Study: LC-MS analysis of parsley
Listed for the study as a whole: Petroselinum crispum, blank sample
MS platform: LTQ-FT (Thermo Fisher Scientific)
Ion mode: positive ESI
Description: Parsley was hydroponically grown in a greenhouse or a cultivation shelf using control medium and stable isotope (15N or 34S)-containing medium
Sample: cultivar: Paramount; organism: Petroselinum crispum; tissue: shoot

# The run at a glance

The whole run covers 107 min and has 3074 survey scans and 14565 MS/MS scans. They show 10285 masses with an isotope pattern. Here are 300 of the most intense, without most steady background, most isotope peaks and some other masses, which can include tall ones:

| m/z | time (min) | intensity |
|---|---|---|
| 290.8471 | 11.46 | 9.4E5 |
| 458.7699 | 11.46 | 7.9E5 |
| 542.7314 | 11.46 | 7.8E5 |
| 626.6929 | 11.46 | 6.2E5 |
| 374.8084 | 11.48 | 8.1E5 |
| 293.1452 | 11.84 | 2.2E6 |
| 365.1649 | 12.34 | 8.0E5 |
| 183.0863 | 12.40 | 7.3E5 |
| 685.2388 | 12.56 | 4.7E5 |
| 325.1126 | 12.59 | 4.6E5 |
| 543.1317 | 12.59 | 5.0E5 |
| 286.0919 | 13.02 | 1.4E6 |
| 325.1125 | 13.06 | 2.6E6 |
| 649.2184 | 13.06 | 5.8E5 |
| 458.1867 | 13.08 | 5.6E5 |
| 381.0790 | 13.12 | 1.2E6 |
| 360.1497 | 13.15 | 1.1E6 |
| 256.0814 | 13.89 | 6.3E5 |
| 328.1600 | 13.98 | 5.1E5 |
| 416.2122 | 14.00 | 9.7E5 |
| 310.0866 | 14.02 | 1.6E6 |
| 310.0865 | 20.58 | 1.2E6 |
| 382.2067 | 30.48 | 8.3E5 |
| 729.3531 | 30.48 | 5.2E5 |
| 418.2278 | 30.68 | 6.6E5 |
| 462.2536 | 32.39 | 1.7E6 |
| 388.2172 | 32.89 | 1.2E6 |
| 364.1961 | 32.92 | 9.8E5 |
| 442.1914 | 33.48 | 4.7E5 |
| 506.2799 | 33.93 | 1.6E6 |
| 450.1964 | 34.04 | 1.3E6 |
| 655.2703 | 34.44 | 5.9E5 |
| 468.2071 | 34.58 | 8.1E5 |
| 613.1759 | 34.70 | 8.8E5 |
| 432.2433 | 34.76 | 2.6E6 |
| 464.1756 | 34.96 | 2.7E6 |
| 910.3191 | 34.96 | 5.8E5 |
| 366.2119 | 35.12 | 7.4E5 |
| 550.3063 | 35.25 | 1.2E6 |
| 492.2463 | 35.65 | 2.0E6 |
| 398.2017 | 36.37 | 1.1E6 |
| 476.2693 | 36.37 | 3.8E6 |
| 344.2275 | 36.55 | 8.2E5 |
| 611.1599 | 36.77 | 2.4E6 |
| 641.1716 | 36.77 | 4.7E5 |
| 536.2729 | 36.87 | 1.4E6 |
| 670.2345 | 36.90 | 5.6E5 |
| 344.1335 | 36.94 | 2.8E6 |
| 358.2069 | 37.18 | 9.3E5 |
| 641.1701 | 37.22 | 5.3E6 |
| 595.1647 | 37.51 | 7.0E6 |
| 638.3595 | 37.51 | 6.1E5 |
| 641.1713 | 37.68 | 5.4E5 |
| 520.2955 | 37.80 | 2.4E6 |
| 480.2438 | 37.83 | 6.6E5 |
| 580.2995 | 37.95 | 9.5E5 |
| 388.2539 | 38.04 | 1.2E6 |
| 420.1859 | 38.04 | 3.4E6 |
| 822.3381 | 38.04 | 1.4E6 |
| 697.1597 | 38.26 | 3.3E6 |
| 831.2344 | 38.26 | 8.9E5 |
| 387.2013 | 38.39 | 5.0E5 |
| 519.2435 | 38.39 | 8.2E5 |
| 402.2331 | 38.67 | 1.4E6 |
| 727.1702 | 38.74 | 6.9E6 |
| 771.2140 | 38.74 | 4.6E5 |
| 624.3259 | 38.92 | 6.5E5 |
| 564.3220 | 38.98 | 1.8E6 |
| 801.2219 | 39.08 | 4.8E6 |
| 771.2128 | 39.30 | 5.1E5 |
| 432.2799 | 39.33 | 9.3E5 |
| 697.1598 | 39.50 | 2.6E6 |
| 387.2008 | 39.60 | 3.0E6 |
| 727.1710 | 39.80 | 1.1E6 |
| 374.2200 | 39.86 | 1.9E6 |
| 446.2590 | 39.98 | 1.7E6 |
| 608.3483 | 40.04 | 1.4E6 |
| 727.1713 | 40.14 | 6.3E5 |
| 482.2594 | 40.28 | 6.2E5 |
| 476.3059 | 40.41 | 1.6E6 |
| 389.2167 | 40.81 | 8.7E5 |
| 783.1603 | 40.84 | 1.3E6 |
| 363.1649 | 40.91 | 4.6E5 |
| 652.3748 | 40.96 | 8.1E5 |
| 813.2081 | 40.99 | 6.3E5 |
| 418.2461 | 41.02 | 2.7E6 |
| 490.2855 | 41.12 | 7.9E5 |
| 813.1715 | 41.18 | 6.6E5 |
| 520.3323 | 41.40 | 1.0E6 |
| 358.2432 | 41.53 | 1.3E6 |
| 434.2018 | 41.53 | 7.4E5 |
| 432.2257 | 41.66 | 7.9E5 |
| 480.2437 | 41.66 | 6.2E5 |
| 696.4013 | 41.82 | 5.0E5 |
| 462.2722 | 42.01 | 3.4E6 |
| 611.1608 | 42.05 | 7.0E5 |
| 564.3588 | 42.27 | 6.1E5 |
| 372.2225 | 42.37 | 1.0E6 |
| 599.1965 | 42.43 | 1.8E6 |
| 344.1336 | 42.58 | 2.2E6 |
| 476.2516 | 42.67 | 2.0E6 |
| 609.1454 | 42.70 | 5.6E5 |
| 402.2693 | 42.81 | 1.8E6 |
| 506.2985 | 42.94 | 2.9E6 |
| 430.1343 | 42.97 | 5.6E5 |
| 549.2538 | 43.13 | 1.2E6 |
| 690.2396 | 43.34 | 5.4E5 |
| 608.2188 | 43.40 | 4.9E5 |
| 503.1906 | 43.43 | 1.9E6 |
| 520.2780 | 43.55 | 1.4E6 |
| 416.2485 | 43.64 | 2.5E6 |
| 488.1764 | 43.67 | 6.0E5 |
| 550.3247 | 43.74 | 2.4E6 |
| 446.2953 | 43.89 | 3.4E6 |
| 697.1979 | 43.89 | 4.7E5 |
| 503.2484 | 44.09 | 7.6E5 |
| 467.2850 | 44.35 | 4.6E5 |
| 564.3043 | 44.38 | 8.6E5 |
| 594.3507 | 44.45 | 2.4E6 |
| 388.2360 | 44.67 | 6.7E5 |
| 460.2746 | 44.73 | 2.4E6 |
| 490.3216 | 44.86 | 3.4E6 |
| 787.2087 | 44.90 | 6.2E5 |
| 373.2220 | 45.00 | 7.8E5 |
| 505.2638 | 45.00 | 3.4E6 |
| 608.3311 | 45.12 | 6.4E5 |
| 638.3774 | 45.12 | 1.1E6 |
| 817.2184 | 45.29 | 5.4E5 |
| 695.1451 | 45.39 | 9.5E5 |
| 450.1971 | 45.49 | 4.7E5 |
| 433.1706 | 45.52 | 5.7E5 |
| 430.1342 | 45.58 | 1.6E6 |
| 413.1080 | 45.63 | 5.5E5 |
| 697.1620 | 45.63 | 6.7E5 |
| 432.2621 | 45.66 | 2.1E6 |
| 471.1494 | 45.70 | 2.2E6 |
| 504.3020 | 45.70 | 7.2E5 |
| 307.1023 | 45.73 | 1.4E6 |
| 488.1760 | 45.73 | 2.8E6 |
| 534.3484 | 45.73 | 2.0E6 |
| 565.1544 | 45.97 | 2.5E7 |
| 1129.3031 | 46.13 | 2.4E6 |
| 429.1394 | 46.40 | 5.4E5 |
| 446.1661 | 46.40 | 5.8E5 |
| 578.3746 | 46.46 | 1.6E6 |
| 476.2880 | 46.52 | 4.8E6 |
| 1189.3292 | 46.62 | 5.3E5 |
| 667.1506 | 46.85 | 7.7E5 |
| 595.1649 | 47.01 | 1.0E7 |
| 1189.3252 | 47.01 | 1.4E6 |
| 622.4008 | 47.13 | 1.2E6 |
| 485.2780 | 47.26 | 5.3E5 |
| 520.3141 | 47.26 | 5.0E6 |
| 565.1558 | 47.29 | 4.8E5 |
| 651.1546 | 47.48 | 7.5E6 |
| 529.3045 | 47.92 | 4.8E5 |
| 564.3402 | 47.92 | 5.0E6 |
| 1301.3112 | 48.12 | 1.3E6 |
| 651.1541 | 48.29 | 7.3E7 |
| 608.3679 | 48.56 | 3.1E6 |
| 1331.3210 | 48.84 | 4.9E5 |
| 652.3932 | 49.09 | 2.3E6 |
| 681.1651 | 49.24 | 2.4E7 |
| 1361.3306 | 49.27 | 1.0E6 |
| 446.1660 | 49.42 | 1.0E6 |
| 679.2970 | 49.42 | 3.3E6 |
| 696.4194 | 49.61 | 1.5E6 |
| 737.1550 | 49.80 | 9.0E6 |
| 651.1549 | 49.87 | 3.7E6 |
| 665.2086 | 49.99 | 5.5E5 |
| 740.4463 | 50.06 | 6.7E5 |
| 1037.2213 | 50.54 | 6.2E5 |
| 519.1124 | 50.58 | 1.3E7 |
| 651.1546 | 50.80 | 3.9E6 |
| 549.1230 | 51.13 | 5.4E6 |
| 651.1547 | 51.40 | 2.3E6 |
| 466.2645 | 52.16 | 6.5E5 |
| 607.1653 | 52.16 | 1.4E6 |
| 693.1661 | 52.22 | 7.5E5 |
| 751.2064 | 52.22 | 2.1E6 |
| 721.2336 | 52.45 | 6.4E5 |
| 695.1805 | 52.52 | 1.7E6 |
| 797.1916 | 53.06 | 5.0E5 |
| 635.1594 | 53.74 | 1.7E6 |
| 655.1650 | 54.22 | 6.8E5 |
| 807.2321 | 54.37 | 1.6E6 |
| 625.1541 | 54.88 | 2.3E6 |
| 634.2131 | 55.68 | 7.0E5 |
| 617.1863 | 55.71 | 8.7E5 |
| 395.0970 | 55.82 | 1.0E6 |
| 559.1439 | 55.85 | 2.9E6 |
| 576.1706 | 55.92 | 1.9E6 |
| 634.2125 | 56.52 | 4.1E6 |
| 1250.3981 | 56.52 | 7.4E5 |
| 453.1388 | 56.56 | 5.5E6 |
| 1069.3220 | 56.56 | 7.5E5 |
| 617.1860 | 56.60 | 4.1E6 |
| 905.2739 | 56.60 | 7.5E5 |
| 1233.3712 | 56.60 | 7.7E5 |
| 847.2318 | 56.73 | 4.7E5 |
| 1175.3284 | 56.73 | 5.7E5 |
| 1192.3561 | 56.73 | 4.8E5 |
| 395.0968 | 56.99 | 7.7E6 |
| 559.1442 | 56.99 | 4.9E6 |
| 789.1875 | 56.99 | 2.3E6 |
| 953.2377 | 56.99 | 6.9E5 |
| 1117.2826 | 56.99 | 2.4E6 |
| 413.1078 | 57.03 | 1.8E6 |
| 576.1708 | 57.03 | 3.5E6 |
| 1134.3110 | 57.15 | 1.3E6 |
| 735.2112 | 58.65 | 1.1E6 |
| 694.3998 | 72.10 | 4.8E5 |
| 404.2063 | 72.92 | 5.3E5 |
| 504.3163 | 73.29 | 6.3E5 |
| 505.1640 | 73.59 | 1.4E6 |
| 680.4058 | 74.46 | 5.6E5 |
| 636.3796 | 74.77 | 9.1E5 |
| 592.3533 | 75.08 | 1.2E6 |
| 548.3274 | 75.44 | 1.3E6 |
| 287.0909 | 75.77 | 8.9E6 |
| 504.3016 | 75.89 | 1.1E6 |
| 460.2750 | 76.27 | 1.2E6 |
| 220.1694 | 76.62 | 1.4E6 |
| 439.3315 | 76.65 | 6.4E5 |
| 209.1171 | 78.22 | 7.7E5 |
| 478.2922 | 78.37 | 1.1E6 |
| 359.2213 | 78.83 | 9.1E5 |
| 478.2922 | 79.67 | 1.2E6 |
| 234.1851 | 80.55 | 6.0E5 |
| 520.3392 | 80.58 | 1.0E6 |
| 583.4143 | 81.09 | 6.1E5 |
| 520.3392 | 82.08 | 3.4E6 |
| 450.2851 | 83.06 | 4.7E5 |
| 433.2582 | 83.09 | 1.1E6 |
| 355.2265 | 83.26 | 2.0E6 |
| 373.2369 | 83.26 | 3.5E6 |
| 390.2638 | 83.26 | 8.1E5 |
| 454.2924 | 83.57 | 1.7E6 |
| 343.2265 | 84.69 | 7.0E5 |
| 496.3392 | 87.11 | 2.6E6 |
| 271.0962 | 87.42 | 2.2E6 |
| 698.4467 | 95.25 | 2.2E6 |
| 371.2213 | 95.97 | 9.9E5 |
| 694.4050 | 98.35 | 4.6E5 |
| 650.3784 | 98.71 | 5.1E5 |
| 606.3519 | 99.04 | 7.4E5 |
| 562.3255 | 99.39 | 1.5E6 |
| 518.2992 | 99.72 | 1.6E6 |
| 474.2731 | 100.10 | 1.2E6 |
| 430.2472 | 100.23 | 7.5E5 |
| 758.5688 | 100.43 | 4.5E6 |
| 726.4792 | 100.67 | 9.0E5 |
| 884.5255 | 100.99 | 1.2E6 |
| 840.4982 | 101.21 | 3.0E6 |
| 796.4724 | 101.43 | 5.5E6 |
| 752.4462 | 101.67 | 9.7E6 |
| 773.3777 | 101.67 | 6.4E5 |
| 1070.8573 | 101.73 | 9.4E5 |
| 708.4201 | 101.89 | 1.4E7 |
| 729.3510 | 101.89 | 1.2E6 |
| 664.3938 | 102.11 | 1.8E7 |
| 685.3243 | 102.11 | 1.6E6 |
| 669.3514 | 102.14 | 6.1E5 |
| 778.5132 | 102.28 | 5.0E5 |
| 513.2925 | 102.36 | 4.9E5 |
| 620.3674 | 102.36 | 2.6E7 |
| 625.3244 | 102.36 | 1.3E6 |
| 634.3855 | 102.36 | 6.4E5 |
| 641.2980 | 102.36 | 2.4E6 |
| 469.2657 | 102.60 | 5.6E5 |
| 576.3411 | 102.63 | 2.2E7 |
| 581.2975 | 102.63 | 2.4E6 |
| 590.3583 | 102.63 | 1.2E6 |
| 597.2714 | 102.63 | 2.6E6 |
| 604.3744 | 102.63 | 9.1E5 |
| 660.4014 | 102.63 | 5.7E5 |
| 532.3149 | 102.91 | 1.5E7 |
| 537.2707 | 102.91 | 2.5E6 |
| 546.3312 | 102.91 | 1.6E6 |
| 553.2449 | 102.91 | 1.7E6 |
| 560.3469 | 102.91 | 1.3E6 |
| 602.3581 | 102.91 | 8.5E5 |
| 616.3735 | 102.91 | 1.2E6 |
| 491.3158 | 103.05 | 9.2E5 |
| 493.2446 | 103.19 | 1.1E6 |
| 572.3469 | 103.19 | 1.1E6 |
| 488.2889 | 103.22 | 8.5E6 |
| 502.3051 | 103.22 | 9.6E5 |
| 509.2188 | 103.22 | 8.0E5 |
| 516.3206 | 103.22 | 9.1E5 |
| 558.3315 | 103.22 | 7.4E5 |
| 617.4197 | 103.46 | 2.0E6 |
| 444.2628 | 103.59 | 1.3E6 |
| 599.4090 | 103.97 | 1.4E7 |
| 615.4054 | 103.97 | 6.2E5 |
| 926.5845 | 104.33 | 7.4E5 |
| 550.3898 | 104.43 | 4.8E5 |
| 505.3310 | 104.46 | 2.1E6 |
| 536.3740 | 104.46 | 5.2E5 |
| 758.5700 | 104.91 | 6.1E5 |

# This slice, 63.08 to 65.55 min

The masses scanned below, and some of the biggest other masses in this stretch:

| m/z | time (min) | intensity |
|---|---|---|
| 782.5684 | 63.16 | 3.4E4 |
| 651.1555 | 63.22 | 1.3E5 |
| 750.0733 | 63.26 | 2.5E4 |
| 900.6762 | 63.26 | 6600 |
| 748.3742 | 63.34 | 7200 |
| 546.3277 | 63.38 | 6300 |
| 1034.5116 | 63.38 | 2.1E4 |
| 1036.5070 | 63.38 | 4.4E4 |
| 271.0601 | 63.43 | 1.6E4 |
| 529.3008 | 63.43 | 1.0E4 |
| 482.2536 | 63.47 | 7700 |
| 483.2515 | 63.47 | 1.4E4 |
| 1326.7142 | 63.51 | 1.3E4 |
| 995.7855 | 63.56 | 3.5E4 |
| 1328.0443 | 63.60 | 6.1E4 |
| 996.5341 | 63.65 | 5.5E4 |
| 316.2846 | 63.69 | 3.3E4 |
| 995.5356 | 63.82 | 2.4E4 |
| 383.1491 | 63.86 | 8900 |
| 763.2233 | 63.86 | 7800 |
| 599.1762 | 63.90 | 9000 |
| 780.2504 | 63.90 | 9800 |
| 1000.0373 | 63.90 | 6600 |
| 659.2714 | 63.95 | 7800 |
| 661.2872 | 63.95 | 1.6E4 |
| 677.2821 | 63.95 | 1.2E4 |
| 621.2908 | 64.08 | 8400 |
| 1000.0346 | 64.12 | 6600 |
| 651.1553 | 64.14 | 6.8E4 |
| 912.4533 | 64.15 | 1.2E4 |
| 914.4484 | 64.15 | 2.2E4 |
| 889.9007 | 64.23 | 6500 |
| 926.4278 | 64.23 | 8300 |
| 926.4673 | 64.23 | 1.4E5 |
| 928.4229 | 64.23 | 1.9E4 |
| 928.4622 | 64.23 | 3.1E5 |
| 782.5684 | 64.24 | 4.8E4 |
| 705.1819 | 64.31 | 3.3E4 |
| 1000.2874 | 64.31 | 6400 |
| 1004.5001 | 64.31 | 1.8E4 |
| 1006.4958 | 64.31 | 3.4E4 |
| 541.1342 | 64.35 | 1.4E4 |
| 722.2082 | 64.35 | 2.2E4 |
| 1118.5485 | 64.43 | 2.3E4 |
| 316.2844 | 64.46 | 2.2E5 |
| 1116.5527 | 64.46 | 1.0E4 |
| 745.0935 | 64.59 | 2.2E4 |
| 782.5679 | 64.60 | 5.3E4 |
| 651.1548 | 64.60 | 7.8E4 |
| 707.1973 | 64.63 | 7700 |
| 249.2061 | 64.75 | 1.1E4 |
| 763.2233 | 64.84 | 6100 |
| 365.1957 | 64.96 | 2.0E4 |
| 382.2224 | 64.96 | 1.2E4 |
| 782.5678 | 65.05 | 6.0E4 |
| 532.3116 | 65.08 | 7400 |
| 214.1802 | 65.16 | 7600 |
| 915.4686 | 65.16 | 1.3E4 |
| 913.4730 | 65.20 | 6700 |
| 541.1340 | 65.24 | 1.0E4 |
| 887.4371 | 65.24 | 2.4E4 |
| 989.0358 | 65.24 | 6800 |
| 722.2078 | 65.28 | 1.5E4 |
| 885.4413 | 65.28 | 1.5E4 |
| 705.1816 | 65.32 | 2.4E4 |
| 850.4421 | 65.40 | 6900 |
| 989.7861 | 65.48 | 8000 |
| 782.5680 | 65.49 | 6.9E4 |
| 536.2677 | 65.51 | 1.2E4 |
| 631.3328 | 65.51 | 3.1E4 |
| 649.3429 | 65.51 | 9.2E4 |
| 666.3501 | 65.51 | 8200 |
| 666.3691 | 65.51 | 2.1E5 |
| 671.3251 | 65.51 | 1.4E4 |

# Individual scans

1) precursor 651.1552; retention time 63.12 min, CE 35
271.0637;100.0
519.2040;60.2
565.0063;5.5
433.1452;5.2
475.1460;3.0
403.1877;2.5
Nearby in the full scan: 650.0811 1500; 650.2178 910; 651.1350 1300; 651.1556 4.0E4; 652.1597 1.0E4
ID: Formula candidates: C21H37N2O17P2+ 0.48.

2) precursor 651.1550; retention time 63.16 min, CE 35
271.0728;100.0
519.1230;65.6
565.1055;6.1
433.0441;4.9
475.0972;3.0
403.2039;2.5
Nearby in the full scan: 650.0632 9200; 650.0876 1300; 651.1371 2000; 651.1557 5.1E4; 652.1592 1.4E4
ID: Formula candidates: C21H37N2O17P2+ 0.23.

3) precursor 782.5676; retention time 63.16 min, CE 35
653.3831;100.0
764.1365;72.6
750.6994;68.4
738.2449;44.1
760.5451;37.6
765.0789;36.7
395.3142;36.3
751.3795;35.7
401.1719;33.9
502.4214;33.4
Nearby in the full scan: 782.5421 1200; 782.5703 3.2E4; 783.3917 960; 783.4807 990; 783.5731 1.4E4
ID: Tentative composition C44H81NO8P+. Much of the strong signal is not assigned to this ion.

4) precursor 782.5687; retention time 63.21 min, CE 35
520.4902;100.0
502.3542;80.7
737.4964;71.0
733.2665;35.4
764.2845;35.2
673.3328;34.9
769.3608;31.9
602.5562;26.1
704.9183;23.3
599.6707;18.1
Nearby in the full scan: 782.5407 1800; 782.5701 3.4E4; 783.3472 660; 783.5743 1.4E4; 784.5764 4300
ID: Tentative composition C44H81NO8P+. Much of the strong signal is not assigned to this ion.

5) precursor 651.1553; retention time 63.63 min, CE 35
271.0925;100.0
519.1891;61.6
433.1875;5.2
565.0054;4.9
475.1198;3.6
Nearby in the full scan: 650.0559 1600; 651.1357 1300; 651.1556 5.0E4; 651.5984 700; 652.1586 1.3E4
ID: Formula candidates: C21H37N2O17P2+ 0.30.

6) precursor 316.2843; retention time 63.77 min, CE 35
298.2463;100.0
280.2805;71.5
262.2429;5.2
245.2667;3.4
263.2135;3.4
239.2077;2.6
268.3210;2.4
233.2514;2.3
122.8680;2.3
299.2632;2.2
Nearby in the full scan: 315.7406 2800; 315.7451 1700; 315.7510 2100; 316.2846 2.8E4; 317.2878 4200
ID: Tentative composition C18H38NO3+. Much of the strong signal is not assigned to this ion.

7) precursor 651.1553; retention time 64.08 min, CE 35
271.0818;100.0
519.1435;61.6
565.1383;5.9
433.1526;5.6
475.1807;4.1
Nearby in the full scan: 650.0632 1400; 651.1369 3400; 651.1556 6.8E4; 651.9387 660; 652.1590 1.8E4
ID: Composition C29H31O17+; not identified further. A better scan would help confirm this.
Peaks:
271.0818 C12H15O7+

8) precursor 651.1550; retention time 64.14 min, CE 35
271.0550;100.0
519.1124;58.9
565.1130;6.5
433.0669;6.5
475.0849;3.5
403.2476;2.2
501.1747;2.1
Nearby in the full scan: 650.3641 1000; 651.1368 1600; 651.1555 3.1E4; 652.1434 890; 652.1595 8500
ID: Likely formula C29H30O17 ([M+H]+, ion C29H31O17+).
Peaks:
519.1124 C24H23O13+ (loss of C5H8O4)

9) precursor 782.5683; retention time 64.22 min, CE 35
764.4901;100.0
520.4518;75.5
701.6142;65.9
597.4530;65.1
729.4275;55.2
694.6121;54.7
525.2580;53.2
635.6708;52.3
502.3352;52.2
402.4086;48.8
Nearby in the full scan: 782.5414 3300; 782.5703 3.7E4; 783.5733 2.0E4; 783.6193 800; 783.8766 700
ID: Tentative composition C44H81NO8P+. Much of the strong signal is not assigned to this ion.

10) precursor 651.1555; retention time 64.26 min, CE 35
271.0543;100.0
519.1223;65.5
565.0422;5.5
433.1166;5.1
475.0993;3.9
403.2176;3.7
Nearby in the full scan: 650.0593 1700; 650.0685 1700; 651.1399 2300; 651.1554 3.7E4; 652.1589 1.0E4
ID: Tentative composition C29H31O17+. This spectrum alone may not be enough to confirm it.

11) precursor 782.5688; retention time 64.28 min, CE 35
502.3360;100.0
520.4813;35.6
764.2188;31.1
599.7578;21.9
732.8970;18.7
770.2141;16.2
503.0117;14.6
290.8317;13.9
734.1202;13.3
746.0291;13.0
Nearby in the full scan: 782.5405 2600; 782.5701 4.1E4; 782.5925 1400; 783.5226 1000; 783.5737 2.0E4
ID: Tentative composition C44H81NO8P+. Much of the strong signal is not assigned to this ion.

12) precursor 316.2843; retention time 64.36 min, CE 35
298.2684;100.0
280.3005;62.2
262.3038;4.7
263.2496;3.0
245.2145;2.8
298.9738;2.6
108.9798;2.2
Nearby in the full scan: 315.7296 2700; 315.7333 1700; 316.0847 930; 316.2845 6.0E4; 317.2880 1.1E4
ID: Tentative composition C18H38NO3+. Much of the strong signal is not assigned to this ion.

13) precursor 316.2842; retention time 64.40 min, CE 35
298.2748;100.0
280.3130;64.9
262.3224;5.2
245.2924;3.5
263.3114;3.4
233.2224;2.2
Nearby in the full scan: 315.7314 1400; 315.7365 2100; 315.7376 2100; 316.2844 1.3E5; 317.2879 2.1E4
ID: Composition C18H38NO3+; not identified further.
Peaks:
298.2748 C18H36NO2+ (loss of H2O)

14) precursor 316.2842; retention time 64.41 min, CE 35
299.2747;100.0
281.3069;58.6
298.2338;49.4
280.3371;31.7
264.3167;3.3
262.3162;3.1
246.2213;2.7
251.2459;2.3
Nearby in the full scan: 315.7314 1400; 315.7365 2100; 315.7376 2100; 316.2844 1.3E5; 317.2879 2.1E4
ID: Tentative composition C18H38NO3+. Much of the strong signal is not assigned to this ion.

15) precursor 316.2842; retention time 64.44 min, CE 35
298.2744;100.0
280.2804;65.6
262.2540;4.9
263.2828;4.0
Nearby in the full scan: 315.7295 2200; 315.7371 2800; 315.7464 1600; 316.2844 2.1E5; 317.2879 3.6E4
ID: Tentative composition C18H38NO3+. A better scan would help confirm this.
Candidates for C18H34O3 [M+NH4]+, with the chance of each:
FA 18:1+1O, CCCCCCCCC1OC1CCCCCCCC(=O)O 11%
other 89%
Peaks:
298.2744 C18H36NO2+ (loss of H2O)
262.2540 C18H32N+ (loss of 3 H2O)

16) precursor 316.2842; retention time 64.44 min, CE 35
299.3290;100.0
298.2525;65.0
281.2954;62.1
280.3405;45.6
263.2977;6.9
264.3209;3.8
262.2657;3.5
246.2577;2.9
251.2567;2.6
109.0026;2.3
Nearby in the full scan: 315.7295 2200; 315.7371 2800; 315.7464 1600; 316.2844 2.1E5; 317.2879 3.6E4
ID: Tentative composition C18H38NO3+. Much of the strong signal is not assigned to this ion.

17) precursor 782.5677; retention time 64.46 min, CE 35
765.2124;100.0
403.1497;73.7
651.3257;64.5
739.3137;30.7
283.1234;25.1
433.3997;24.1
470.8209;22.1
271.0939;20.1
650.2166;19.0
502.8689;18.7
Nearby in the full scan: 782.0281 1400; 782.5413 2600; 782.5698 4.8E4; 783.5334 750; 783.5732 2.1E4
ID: Tentative composition C44H81NO8P+. A better scan would help confirm this. Much of the strong signal is not assigned to this ion.

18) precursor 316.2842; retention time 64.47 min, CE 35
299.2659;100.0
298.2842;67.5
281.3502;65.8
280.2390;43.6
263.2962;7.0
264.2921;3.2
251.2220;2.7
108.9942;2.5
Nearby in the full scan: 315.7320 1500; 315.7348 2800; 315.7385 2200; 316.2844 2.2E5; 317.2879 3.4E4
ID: Tentative composition C18H38NO3+. Much of the strong signal is not assigned to this ion.

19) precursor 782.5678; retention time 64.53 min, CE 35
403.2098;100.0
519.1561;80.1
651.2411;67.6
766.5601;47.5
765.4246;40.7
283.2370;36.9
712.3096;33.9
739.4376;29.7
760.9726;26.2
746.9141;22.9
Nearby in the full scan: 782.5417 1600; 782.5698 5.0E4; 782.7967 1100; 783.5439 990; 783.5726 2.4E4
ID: Tentative composition C44H81NO8P+. A better scan would help confirm this. Much of the strong signal is not assigned to this ion.

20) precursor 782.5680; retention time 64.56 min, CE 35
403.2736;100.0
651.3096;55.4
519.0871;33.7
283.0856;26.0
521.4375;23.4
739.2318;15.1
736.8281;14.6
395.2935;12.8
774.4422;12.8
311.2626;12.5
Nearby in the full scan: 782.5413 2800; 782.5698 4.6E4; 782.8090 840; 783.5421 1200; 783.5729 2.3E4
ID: Tentative composition C44H81NO8P+.

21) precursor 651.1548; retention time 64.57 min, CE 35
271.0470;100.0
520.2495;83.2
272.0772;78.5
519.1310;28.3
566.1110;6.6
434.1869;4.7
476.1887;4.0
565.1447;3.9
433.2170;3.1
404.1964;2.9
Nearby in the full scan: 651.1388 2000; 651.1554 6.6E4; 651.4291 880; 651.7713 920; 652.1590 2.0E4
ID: Composition C29H31O17+; not identified further. A better scan would help confirm this. Much of the strong signal is not assigned to this ion.

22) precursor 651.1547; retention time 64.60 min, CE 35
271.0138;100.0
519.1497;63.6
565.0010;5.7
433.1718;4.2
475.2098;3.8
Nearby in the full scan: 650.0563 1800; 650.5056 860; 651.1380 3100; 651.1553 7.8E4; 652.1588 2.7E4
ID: Composition C29H31O17+; not identified further. A better scan would help confirm this.

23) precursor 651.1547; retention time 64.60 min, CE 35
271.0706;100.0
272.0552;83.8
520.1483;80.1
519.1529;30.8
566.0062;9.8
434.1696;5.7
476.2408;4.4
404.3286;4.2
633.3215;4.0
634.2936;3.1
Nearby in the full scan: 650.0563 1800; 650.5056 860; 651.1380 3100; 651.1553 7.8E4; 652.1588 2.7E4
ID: Composition C29H31O17+; not identified further. A better scan would help confirm this. Much of the strong signal is not assigned to this ion.

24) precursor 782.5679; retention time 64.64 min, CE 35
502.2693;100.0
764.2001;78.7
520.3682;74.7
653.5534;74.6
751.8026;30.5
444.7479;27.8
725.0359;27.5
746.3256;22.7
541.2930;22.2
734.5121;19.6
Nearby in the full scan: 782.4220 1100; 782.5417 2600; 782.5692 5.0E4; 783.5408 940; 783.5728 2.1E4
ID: A weak lead: PC 36:4, C44H80NO8P, [M+H]+.

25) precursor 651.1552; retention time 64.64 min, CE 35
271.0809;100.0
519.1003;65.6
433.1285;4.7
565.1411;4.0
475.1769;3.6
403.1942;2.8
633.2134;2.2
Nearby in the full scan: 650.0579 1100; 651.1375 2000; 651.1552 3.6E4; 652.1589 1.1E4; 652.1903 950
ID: Composition C29H31O17+; not identified further. A better scan would help confirm this.
Peaks:
519.1003 C20H23O16+ (loss of C9H8O)
433.1285 C25H21O7+
271.0809 C12H15O7+

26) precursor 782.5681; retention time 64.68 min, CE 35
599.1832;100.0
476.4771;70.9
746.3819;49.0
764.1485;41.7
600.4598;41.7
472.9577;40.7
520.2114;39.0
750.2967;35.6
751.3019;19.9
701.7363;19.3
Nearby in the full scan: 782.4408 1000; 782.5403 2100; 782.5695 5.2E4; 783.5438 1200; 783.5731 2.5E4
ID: Tentative composition C44H81NO8P+. Much of the strong signal is not assigned to this ion.

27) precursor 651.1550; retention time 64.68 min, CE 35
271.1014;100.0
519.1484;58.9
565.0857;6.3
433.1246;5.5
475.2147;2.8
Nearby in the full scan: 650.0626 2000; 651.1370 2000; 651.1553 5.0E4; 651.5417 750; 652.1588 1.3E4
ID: Composition C29H31O17+; not identified further. A better scan would help confirm this.
Peaks:
519.1484 C25H27O12+ (loss of C4H4O5)
271.1014 C9H19O9+

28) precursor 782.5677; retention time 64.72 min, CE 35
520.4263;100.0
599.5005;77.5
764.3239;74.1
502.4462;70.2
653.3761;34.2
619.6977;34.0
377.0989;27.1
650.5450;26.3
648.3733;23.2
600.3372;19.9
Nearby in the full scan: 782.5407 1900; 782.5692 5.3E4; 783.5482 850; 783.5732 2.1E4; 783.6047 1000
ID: Tentative composition C44H81NO8P+. A better scan would help confirm this.

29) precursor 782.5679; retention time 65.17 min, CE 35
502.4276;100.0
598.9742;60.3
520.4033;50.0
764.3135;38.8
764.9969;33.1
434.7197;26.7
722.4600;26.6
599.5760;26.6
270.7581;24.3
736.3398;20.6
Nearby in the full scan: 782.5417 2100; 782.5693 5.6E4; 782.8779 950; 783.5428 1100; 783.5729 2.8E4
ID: A weak lead: PC 36:4, C44H80NO8P, [M+H]+. Much of the strong signal is not assigned to this ion.

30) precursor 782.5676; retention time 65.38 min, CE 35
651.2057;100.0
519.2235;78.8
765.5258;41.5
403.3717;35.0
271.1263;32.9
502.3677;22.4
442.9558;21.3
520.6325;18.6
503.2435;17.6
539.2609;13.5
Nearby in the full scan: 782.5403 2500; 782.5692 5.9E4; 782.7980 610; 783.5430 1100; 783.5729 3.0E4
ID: Tentative composition C44H81NO8P+. A better scan would help confirm this. Much of the strong signal is not assigned to this ion.

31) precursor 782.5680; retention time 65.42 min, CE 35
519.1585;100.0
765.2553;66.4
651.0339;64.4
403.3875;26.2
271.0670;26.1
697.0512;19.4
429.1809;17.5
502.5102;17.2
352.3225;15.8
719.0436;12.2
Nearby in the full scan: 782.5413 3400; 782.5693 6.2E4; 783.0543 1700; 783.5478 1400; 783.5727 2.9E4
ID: Tentative composition C44H81NO8P+. A better scan would help confirm this. Much of the strong signal is not assigned to this ion.

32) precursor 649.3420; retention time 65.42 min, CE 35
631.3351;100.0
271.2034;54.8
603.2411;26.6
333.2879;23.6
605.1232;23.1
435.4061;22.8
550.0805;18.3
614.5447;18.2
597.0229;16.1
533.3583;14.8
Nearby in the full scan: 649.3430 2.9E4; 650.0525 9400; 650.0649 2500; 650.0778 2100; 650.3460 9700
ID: Tentative composition C31H53O14+. Much of the strong signal is not assigned to this ion.

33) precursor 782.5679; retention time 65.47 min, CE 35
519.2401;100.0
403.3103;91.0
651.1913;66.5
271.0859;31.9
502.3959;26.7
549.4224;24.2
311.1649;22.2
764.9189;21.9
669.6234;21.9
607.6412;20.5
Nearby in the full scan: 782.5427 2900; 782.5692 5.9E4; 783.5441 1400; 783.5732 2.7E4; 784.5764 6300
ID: Tentative composition C44H81NO8P+. A better scan would help confirm this. Much of the strong signal is not assigned to this ion.

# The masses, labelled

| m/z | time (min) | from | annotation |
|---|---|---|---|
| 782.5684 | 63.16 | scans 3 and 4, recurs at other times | tentatively C44H81NO8P+ (the spectrum may be mixed) (perhaps background, or a peak's tail) |
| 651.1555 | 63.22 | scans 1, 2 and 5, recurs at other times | no label (perhaps background, or a peak's tail) |
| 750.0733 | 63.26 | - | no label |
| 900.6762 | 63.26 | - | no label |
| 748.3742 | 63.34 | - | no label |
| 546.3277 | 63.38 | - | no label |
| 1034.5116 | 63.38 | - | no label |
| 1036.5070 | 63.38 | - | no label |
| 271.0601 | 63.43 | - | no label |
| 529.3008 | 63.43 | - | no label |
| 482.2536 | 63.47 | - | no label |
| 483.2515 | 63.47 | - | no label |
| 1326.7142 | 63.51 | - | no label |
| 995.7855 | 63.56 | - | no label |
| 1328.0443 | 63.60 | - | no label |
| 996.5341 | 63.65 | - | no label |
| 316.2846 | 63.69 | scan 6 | tentatively C18H38NO3+ (the spectrum may be mixed) |
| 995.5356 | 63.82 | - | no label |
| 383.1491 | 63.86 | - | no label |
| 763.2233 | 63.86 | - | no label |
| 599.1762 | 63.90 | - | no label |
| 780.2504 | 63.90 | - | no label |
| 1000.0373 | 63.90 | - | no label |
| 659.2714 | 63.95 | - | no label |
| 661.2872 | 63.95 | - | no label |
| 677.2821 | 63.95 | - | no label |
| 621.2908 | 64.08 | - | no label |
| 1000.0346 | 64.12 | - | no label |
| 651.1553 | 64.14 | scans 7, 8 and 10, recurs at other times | probably C29H30O17 [M+H]+ (perhaps background, or a peak's tail) |
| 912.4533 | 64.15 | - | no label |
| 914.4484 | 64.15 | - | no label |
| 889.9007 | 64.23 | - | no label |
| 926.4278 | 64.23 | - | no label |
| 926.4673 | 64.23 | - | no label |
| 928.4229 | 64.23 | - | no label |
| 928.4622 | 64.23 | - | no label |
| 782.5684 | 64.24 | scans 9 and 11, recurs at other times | tentatively C44H81NO8P+ (the spectrum may be mixed) (perhaps background, or a peak's tail) |
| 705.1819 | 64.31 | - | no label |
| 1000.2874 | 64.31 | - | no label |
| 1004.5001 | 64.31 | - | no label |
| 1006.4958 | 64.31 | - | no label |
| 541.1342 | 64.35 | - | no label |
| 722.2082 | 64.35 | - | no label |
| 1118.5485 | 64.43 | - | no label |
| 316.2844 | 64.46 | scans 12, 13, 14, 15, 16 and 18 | tentatively C18H38NO3+ (the spectrum may be mixed) |
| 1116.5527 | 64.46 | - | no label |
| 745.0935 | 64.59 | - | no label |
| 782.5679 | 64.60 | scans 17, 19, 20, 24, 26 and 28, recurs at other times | tentatively PC 36:4, C44H80NO8P [M+H]+ (perhaps background, or a peak's tail) |
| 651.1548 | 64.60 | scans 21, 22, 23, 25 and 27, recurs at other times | probably C29H31O17+ (the spectrum may be mixed) (perhaps background, or a peak's tail) |
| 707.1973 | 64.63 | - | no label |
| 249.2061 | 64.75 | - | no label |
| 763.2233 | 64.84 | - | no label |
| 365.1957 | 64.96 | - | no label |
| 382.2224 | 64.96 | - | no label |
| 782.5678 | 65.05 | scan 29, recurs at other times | tentatively PC 36:4, C44H80NO8P [M+H]+ (the spectrum may be mixed) (perhaps background, or a peak's tail) |
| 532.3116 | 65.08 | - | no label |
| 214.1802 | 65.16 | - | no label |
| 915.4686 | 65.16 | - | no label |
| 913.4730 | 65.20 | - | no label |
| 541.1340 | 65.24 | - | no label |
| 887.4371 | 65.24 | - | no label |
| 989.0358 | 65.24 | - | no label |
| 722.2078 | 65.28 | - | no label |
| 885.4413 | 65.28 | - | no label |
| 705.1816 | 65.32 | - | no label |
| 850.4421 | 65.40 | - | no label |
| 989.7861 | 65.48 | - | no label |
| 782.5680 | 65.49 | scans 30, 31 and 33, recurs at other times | tentatively C44H81NO8P+ (the spectrum may be mixed) (perhaps background, or a peak's tail) |
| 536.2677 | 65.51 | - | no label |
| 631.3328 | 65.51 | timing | probably [M+H-H2O]+ of the molecule that gives 649.3429 (tentatively C31H52O14) |
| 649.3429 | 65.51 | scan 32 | tentatively C31H53O14+ (the spectrum may be mixed), which with 671.3251, 666.3691 and 631.3328 fits [M+H]+ of C31H52O14 |
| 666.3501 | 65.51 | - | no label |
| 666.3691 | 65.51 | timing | probably [M+NH4]+ of the molecule that gives 649.3429 (tentatively C31H52O14) |
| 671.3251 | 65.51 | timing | probably [M+Na]+ of the molecule that gives 649.3429 (tentatively C31H52O14) |

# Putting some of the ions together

- At 65.51 min, 4 masses probably come from one molecule, C31H52O14: 649.3429 [M+H]+, 671.3251 [M+Na]+, 666.3691 [M+NH4]+ and 631.3328 [M+H-H2O]+.